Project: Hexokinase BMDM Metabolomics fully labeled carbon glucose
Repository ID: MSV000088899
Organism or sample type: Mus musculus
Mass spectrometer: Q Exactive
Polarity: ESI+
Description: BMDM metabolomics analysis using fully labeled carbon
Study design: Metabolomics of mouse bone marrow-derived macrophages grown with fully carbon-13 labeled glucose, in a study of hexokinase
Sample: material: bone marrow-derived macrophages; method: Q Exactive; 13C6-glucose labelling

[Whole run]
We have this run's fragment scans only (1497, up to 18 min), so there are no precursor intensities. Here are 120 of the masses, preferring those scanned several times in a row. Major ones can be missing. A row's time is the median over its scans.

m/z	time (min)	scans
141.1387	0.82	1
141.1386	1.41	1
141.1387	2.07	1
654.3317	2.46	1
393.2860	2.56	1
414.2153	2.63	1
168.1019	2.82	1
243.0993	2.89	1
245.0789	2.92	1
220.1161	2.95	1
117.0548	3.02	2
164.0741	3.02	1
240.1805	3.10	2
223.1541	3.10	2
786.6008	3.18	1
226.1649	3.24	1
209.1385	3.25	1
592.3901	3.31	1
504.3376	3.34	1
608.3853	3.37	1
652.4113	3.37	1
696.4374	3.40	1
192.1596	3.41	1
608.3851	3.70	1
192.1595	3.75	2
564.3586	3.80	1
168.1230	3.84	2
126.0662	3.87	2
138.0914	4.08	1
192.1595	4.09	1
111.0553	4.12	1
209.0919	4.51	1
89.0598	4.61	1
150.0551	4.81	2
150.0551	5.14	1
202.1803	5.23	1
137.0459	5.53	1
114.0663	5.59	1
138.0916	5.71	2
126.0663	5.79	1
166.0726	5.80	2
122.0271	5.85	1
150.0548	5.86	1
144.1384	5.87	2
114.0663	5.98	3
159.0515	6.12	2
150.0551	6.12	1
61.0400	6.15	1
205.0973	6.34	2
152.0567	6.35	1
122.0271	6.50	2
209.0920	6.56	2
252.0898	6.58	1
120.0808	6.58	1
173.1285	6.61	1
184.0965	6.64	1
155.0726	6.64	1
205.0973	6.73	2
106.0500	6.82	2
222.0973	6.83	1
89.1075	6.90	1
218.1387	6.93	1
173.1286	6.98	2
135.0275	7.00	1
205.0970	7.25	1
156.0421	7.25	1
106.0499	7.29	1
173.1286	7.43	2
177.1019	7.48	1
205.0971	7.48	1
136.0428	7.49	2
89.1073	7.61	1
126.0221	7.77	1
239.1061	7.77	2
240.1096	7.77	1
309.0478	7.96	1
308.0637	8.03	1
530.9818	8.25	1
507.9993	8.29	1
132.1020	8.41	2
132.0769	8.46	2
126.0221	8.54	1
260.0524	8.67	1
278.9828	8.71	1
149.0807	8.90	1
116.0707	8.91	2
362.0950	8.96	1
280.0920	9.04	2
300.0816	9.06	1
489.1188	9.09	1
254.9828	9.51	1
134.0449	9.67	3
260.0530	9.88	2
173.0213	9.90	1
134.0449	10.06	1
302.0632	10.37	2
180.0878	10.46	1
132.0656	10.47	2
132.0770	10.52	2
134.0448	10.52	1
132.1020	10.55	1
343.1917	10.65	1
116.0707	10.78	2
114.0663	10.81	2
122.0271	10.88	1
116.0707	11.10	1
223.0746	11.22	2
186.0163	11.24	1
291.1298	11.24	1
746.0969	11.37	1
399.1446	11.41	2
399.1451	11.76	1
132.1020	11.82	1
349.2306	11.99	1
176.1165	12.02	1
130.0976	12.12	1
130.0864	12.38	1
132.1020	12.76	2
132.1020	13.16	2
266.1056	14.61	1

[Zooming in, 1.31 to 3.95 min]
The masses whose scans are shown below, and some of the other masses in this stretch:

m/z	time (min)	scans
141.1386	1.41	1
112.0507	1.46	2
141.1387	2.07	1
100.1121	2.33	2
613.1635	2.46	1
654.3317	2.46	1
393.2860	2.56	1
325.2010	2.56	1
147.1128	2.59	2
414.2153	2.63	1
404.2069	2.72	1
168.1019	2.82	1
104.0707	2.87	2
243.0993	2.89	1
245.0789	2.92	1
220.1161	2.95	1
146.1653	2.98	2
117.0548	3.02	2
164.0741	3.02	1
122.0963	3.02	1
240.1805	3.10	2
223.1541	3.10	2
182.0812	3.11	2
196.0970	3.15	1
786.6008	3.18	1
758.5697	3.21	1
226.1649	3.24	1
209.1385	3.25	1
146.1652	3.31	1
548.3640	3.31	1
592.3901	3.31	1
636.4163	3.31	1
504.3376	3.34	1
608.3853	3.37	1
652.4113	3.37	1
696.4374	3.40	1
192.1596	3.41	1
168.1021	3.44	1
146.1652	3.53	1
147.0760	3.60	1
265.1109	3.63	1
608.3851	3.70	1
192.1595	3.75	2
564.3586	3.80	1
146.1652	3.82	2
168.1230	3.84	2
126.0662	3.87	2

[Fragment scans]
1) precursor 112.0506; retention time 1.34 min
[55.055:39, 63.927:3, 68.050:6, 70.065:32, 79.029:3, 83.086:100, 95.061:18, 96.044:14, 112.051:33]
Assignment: Likely formula C4H5N3O ([M+H]+, ion C4H6N3O+). Some main peaks are unassigned, so the spectrum may be mixed.

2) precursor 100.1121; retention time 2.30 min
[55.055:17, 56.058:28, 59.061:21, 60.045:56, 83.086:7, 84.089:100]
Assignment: Ion formula C6H14N+; adduct and structure open. Some main peaks are unassigned, so the spectrum may be mixed.

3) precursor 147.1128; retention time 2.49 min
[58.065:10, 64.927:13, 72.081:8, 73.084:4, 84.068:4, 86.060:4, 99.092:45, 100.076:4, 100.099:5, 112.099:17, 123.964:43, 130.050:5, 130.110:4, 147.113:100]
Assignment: Ion formula C6H15N2O2+; adduct and structure open. Confidence 1.00.
Peaks: 58.065: C3H8N+ (C3H7NO2 lost); 72.081: C4H10N+ (C2H5NO2 lost); 86.060: C4H8NO+ (C2H7NO lost); 99.092: C5H11N2+ (CH4O2 lost); 100.076: C5H10NO+ (CH5NO lost); 147.113: C6H15N2O2+ precursor

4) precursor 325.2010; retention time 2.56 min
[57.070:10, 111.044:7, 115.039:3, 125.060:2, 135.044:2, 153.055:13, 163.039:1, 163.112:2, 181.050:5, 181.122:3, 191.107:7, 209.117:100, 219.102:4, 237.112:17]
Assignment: Tentative composition C18H29O5+. Confidence 0.84.
Peaks: 57.070: C4H9+; 111.044: C6H7O2+; 153.055: C8H9O3+; 181.050: C9H9O4+; 191.107: C12H15O2+; 209.117: C12H17O3+; 237.112: C13H17O4+ (C5H12O lost)

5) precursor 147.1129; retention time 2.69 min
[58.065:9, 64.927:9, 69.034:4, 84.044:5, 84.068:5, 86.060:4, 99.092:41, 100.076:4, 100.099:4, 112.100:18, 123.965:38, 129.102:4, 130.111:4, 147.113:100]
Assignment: Ion formula C6H15N2O2+; adduct and structure open. Confidence 1.00.
Peaks: 58.065: C3H8N+ (C3H7NO2 lost); 69.034: C4H5O+; 84.044: C4H6NO+; 86.060: C4H8NO+ (C2H7NO lost); 99.092: C5H11N2+ (CH4O2 lost); 100.076: C5H10NO+ (CH5NO lost); 129.102: C6H13N2O+ (H2O lost); 147.113: C6H15N2O2+ precursor

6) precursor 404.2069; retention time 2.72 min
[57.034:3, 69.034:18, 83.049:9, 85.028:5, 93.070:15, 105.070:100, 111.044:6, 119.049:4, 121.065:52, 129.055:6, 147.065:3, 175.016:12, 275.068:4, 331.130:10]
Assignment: Likely formula C22H26O6 ([M+NH4]+, ion C22H30NO6+). Confidence 0.96.
Peaks: 69.034: C4H5O+; 83.049: C5H7O+; 85.028: C4H5O2+; 93.070: C7H9+; 105.070: C8H9+; 111.044: C6H7O2+; 121.065: C8H9O+; 129.055: C6H9O3+
Possible structures for C22H26O6 [M+NH4]+ (probability): Cc1ccc(C2OC3COC(c4ccc(C)cc4)OC3C(C(O)CO)O2)cc1: 0.47; Cc1ccc(C2OCC(C(O)C(O)C3COC(c4ccc(C)cc4)O3)O2)cc1: 0.09; Cc1ccccc1C1OC2COC(c3ccccc3C)OC2C(C(O)CO)O1: 0.04; Cc1ccc(C2OCC(C3OC(c4ccc(C)cc4)OC3C(O)CO)O2)cc1: 0.03; none of these: 0.37

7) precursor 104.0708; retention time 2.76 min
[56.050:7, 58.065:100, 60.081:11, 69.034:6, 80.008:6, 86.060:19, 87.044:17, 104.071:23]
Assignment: Likely formula C4H9NO2 ([M+H]+, ion C4H10NO2+). Confidence 0.88.
Peaks: 56.050: C3H6N+ (CH4O2 lost); 58.065: C3H8N+ (CH2O2 lost); 60.081: C3H10N+ (CO2 lost); 69.034: C4H5O+ (H2O + NH3 lost); 86.060: C4H8NO+ (H2O lost); 87.044: C4H7O2+ (NH3 lost); 104.071: C4H10NO2+ precursor

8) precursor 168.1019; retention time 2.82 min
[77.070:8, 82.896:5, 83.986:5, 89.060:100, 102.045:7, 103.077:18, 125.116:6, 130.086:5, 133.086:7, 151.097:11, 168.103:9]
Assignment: Ion formula C9H14NO2+; adduct and structure open. Confidence 1.00.
Peaks: 130.086: C6H12NO2+ (C3H2 lost); 168.103: C9H14NO2+ precursor

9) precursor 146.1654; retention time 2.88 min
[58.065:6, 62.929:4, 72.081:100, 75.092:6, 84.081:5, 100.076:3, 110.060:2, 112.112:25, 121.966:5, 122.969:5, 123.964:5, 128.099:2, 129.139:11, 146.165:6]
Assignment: Level 2: spermidine | C7H19N3 | [M+H]+ | NCCCCNCCCN. Class: Organic nitrogen compounds / Organonitrogen compounds.
Peaks: 58.065: C3H8N+ (C4H12N2 lost); 72.081: C4H10N+ (C3H10N2 lost); 75.092: C3H11N2+ (C4H9N lost); 129.139: C7H17N2+ (NH3 lost); 146.165: C7H20N3+ precursor

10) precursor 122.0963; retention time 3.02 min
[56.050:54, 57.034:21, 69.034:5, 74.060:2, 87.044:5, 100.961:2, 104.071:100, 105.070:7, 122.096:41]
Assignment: Ion formula C8H12N+; adduct and structure open.

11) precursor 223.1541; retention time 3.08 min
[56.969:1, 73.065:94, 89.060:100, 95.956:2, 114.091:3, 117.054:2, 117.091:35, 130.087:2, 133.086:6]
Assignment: Likely 3,6,9,12-Tetraoxatetradecan-1-ol, CCOCCOCCOCCOCCO (C10H22O5, [M+H]+). Confidence 0.80. Likely class: Organooxygen compounds.
Peaks: 73.065: C4H9O+; 89.060: C4H9O2+; 117.091: C6H13O2+; 133.086: C6H13O3+ (C4H10O2 lost)
Possible structures for C10H22O5 [M+H]+ (probability): 3,6,9,12-Tetraoxatetradecan-1-ol, CCOCCOCCOCCOCCO: 0.80; none of these: 0.20

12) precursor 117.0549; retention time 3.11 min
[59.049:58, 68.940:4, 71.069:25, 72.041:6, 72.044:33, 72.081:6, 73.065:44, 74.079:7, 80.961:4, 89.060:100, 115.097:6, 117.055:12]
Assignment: Ion formula C5H9O3+; adduct and structure open. Possibly formed in the source. Confidence 1.00.
Peaks: 59.049: C3H7O+ (C2H2O2 lost); 73.065: C4H9O+ (CO2 lost); 89.060: C4H9O2+ (CO lost); 117.055: C5H9O3+ precursor

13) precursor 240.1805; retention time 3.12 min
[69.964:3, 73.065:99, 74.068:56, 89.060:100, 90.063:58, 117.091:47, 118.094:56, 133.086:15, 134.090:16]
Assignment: Elutes with scan 11, and together they fit one molecule, C10H22O5, as [M+H]+ there and [M+NH4]+ here. The ion is then C10H26NO5+.
Peaks: 73.065: C4H9O+; 89.060: C4H9O2+; 117.091: C6H13O2+

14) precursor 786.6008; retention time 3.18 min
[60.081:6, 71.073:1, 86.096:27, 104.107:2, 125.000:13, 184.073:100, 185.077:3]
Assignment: [M+H]+ of PC 36:2, C44H84NO8P (rule-based lipid annotation).
Peaks: 60.081: C3H10N+; 86.096: C5H12N+; 125.000: C2H6O4P+; 184.073: C5H15NO4P+

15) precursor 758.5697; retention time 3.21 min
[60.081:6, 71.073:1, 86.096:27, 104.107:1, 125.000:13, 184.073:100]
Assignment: Fragments are those of a phosphatidylcholine. Mass fits PC 34:2, C42H80NO8P, as [M+H]+. Sum composition; the individual chains are not resolved.
Peaks: 60.081: C3H10N+; 86.096: C5H12N+; 125.000: C2H6O4P+; 184.073: C5H15NO4P+

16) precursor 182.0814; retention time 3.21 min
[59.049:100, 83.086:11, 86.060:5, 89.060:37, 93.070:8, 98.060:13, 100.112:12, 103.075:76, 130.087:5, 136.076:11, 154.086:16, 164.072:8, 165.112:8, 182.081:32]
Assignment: Ion formula C9H12NO3+; adduct and structure open. Confidence 0.99.
Peaks: 59.049: C3H7O+; 83.086: C6H11+ (C3HNO3 lost); 86.060: C4H8NO+ (C5H4O2 lost); 89.060: C4H9O2+ (C5H3NO lost); 93.070: C7H9+ (C2H3NO3 lost); 98.060: C5H8NO+ (C4H4O2 lost); 136.076: C8H10NO+ (CH2O2 lost); 154.086: C8H12NO2+ (CO lost); 182.081: C9H12NO3+ precursor

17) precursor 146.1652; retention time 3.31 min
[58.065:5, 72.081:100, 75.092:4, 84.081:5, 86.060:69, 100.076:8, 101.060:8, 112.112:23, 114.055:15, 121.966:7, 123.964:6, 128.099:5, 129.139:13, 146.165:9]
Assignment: spermidine, NCCCCNCCCN or a close isomer (C7H19N3, [M+H]+). Confidence 0.90. Likely class: Organonitrogen compounds.
Peaks: 58.065: C3H8N+ (C4H12N2 lost); 72.081: C4H10N+ (C3H10N2 lost); 129.139: C7H17N2+ (NH3 lost); 146.165: C7H20N3+ precursor
Possible structures for C7H19N3 [M+H]+ (probability): spermidine, NCCCCNCCCN: 0.45; none of these: 0.55

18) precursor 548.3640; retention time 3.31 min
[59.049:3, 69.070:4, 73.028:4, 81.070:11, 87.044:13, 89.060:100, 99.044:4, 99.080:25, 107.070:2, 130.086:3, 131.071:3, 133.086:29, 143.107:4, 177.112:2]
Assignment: Likely formula C24H50O12 ([M+NH4]+, ion C24H54NO12+). Confidence 0.96. Likely class: Organooxygen compounds.
Peaks: 69.070: C5H9+; 73.028: C3H5O2+; 81.070: C6H9+; 87.044: C4H7O2+; 89.060: C4H9O2+; 99.044: C5H7O2+; 99.080: C6H11O+; 133.086: C6H13O3+

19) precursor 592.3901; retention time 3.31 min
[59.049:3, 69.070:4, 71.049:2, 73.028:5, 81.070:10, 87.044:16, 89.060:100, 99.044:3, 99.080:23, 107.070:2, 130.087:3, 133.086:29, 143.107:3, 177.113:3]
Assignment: Likely formula C26H54O13 ([M+NH4]+, ion C26H58NO13+). Confidence 0.78. Likely class: Organooxygen compounds.
Peaks: 73.028: C3H5O2+; 81.070: C6H9+; 87.044: C4H7O2+; 89.060: C4H9O2+; 99.080: C6H11O+; 133.086: C6H13O3+
Possible structures for C26H54O13 [M+NH4]+ (probability): CCOCCOCCOCCOCCOCCOCCOCCOCCOCCOCCOCCOCCO: 0.16; OCCOCCOCCOCCOCCOCCCCOCCOCCOCCOCCOCCOCCO: 0.09; none of these: 0.75

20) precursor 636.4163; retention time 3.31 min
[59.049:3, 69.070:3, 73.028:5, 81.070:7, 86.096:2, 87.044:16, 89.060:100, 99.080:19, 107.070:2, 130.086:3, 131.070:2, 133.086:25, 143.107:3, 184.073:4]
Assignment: Likely formula C28H58O14 ([M+NH4]+, ion C28H62NO14+). Confidence 0.95.
Peaks: 73.028: C3H5O2+; 81.070: C6H9+; 87.044: C4H7O2+; 89.060: C4H9O2+; 99.080: C6H11O+; 133.086: C6H13O3+

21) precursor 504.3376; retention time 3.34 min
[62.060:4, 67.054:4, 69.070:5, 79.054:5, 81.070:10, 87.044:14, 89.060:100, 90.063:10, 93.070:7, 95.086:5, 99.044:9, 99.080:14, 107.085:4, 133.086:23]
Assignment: Likely formula C22H46O11 ([M+NH4]+, ion C22H50NO11+). Confidence 0.92.
Peaks: 67.054: C5H7+; 69.070: C5H9+; 79.054: C6H7+; 81.070: C6H9+; 87.044: C4H7O2+; 89.060: C4H9O2+; 93.070: C7H9+; 95.086: C7H11+; 99.044: C5H7O2+; 99.080: C6H11O+; 133.086: C6H13O3+
Possible structures for C22H46O11 [M+NH4]+ (probability): CCC(CO)(CO)COCCOCCOCCOCCOCCOCCOCCOCCO (in silico): 0.09; CCC(O)COCCOCCOCCOCCOCCOCCOCCOCCOCCO: 0.03; none of these: 0.88

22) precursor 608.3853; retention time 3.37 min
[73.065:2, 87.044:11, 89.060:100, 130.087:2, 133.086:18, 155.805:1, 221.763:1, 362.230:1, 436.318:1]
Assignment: [M+NH4]+ of C26H54O14: HO-PEG13-OH, OCCOCCOCCOCCOCCOCCOCCOCCOCCOCCOCCOCCOCCO. Confidence 0.95. Likely class: Organooxygen compounds.
Peaks: 87.044: C4H7O2+; 89.060: C4H9O2+; 133.086: C6H13O3+
Possible structures for C26H54O14 [M+NH4]+ (probability): HO-PEG13-OH, OCCOCCOCCOCCOCCOCCOCCOCCOCCOCCOCCOCCOCCO: 0.95; none of these: 0.05

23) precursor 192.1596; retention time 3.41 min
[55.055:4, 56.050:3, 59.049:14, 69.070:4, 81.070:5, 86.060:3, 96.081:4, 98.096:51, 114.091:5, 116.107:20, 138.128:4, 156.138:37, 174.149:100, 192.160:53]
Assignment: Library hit: Triisopropanolamine; C9H21NO3; [M+H]+; CC(O)CN(CC(C)O)CC(C)O. Isomers are not excluded.
Peaks: 59.049: C3H7O+; 81.070: C6H9+; 96.081: C6H10N+; 98.096: C6H12N+; 114.091: C6H12NO+; 116.107: C6H14NO+ (C3H8O2 lost); 138.128: C9H16N+ (3 H2O lost); 156.138: C9H18NO+ (2 H2O lost); 174.149: C9H20NO2+ (H2O lost); 192.160: C9H22NO3+ precursor

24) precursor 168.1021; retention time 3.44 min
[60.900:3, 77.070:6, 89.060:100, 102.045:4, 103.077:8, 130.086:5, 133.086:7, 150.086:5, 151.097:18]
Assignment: Ion formula C9H14NO2+; adduct and structure open. Confidence 1.00.
Peaks: 130.086: C6H12NO2+ (C3H2 lost)

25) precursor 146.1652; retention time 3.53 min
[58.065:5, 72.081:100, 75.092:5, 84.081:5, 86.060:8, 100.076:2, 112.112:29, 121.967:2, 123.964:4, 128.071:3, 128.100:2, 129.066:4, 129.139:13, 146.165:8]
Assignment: C7H19N3, seen as [M+H]+. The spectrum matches spermidine, NCCCCNCCCN (MSI level 2). Class: Organonitrogen compounds.
Peaks: 58.065: C3H8N+ (C4H12N2 lost); 72.081: C4H10N+ (C3H10N2 lost); 75.092: C3H11N2+ (C4H9N lost); 129.139: C7H17N2+ (NH3 lost); 146.165: C7H20N3+ precursor

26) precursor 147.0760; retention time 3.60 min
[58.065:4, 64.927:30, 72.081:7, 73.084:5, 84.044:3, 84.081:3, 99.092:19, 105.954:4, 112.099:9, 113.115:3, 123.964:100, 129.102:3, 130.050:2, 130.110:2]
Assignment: Likely formula C5H10N2O3 ([M+H]+, ion C5H11N2O3+). Some main peaks are unassigned, so the spectrum may be mixed.

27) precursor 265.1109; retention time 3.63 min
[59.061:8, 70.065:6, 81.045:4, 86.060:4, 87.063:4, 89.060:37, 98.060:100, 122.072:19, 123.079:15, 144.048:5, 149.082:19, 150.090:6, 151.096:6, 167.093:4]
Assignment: Low-mass fragments fit 151.096 C6H15O4+, 149.082 C7H9N4+, 122.072 C6H8N3+, 98.060 C5H8NO+, 89.060 C4H9O2+, 70.065 C4H8N+, 59.061 C2H7N2+.

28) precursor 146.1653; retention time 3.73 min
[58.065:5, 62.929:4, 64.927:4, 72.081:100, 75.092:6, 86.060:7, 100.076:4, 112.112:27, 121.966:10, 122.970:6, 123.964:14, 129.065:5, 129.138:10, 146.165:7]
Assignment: spermidine, NCCCCNCCCN or a close isomer (C7H19N3, [M+H]+). Confidence 0.93. Likely class: Organonitrogen compounds.
Peaks: 58.065: C3H8N+ (C4H12N2 lost); 72.081: C4H10N+ (C3H10N2 lost); 75.092: C3H11N2+ (C4H9N lost); 129.138: C7H17N2+ (NH3 lost); 146.165: C7H20N3+ precursor
Possible structures for C7H19N3 [M+H]+ (probability): spermidine, NCCCCNCCCN: 0.47; none of these: 0.53

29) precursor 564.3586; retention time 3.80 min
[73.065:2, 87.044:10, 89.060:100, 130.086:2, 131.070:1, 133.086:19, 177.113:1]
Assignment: Level 3: C24H50O13 | [M+NH4]+ | dodecaethylene glycol or isomer | C(COCCOCCOCCOCCO)OCCOCCOCCOCCOCCOCCOCCO. Class: Organic oxygen compounds / Organooxygen compounds.
Peaks: 73.065: C4H9O+; 87.044: C4H7O2+; 89.060: C4H9O2+; 131.070: C6H11O3+; 133.086: C6H13O3+; 177.113: C8H17O4+

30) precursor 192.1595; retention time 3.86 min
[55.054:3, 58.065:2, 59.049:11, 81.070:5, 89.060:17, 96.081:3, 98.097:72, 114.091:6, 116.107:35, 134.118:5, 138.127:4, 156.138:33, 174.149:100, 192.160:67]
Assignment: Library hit: Triisopropanolamine; C9H21NO3; [M+H]+; N(CC(C)O)(CC(C)O)CC(C)O. No standard was run, so an isomer is possible.
Peaks: 59.049: C3H7O+; 81.070: C6H9+; 96.081: C6H10N+; 98.097: C6H12N+; 114.091: C6H12NO+; 116.107: C6H14NO+ (C3H8O2 lost); 138.127: C9H16N+ (3 H2O lost); 156.138: C9H18NO+ (2 H2O lost); 174.149: C9H20NO2+ (H2O lost); 192.160: C9H22NO3+ precursor

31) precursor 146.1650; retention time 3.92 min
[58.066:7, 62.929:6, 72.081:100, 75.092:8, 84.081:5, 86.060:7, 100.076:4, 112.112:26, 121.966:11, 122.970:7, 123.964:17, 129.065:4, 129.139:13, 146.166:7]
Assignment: spermidine, NCCCCNCCCN or a close isomer (C7H19N3, [M+H]+). Confidence 0.93. Likely class: Organonitrogen compounds.
Peaks: 58.066: C3H8N+ (C4H12N2 lost); 72.081: C4H10N+ (C3H10N2 lost); 75.092: C3H11N2+ (C4H9N lost); 129.139: C7H17N2+ (NH3 lost); 146.166: C7H20N3+ precursor
Possible structures for C7H19N3 [M+H]+ (probability): spermidine, NCCCCNCCCN: 0.47; none of these: 0.53

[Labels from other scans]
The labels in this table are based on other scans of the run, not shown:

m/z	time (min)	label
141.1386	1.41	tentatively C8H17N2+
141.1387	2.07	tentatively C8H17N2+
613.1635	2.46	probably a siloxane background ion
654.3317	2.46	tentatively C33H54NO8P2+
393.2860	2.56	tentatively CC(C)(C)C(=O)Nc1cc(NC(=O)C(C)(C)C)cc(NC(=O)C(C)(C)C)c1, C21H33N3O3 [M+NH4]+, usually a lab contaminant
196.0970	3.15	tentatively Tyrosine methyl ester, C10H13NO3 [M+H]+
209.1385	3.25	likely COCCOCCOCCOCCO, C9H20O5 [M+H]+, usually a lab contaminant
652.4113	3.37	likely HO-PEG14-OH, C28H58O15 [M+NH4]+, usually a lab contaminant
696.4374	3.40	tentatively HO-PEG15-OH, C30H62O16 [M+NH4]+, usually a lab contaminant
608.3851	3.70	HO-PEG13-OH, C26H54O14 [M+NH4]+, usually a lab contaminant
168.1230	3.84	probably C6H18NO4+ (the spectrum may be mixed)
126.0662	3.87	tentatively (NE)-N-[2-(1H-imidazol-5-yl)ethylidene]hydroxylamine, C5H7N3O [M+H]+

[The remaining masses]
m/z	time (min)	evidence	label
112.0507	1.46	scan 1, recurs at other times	probably C4H5N3O [M+H]+ (the spectrum may be mixed) (perhaps background, or a peak's tail)
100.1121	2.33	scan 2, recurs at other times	probably C6H14N+ (the spectrum may be mixed) (perhaps background, or a peak's tail)
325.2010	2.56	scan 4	tentatively C18H29O5+
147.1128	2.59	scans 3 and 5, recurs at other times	C6H15N2O2+ (perhaps background, or a peak's tail)
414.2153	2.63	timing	probably [M+K]+ of the molecule that gives 393.2860 (C21H33N3O3), usually a lab contaminant
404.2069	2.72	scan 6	probably C22H26O6 [M+NH4]+
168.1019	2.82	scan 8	C9H14NO2+
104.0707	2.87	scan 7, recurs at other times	probably C4H9NO2 [M+H]+ (perhaps background, or a peak's tail)
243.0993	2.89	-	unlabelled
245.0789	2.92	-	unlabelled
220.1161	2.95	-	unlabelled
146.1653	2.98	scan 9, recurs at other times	putatively spermidine, C7H19N3 [M+H]+ (perhaps background, or a peak's tail)
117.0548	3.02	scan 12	C5H9O3+
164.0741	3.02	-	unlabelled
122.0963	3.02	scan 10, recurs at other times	probably C8H12N+ (perhaps background, or a peak's tail)
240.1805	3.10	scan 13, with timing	probably [M+NH4]+ of the molecule that gives 223.1541 (likely 3,6,9,12-Tetraoxatetradecan-1-ol), usually a lab contaminant
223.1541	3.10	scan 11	likely 3,6,9,12-Tetraoxatetradecan-1-ol, C10H22O5 [M+H]+, usually a lab contaminant
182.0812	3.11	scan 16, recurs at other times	C9H12NO3+ (perhaps background, or a peak's tail)
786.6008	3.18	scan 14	PC 36:2, C44H84NO8P [M+H]+
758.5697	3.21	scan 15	PC 34:2, C42H80NO8P [M+H]+
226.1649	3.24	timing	probably [M+NH4]+ of the molecule that gives 209.1385 (likely COCCOCCOCCOCCO), usually a lab contaminant
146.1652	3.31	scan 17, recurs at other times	spermidine or an isomer, C7H19N3 [M+H]+ (perhaps background, or a peak's tail)
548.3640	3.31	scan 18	probably C24H50O12 [M+NH4]+
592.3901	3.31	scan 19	probably C26H54O13 [M+NH4]+
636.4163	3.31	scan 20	probably C28H58O14 [M+NH4]+
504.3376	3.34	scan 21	probably C22H46O11 [M+NH4]+
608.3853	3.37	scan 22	HO-PEG13-OH, C26H54O14 [M+NH4]+, usually a lab contaminant
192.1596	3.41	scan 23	putatively Triisopropanolamine, C9H21NO3 [M+H]+, usually a lab contaminant
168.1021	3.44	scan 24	C9H14NO2+
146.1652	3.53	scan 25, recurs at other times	putatively spermidine, C7H19N3 [M+H]+ (perhaps background, or a peak's tail)
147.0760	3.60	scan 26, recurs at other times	probably C5H10N2O3 [M+H]+ (the spectrum may be mixed) (perhaps background, or a peak's tail)
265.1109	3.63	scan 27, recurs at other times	unlabelled (perhaps background, or a peak's tail)
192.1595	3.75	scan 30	putatively Triisopropanolamine, C9H21NO3 [M+H]+, usually a lab contaminant
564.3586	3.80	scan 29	tentatively dodecaethylene glycol or an isomer, C24H50O13 [M+NH4]+, usually a lab contaminant
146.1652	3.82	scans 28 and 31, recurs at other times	spermidine or an isomer, C7H19N3 [M+H]+ (perhaps background, or a peak's tail)

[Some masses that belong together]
- At 2.56 min, 2 masses probably come from one molecule, tentatively CC(C)(C)C(=O)Nc1cc(NC(=O)C(C)(C)C)cc(NC(=O)C(C)(C)C)c1 (C21H33N3O3), usually a lab contaminant: 393.2860 [M+NH4]+ and 414.2153 [M+K]+.
- At 3.10 min, 2 masses probably come from one molecule, likely 3,6,9,12-Tetraoxatetradecan-1-ol (C10H22O5), usually a lab contaminant: 223.1541 [M+H]+ and 240.1805 [M+NH4]+.
- At 3.25 min, 2 masses probably come from one molecule, likely COCCOCCOCCOCCO (C9H20O5), usually a lab contaminant: 209.1385 [M+H]+ and 226.1649 [M+NH4]+.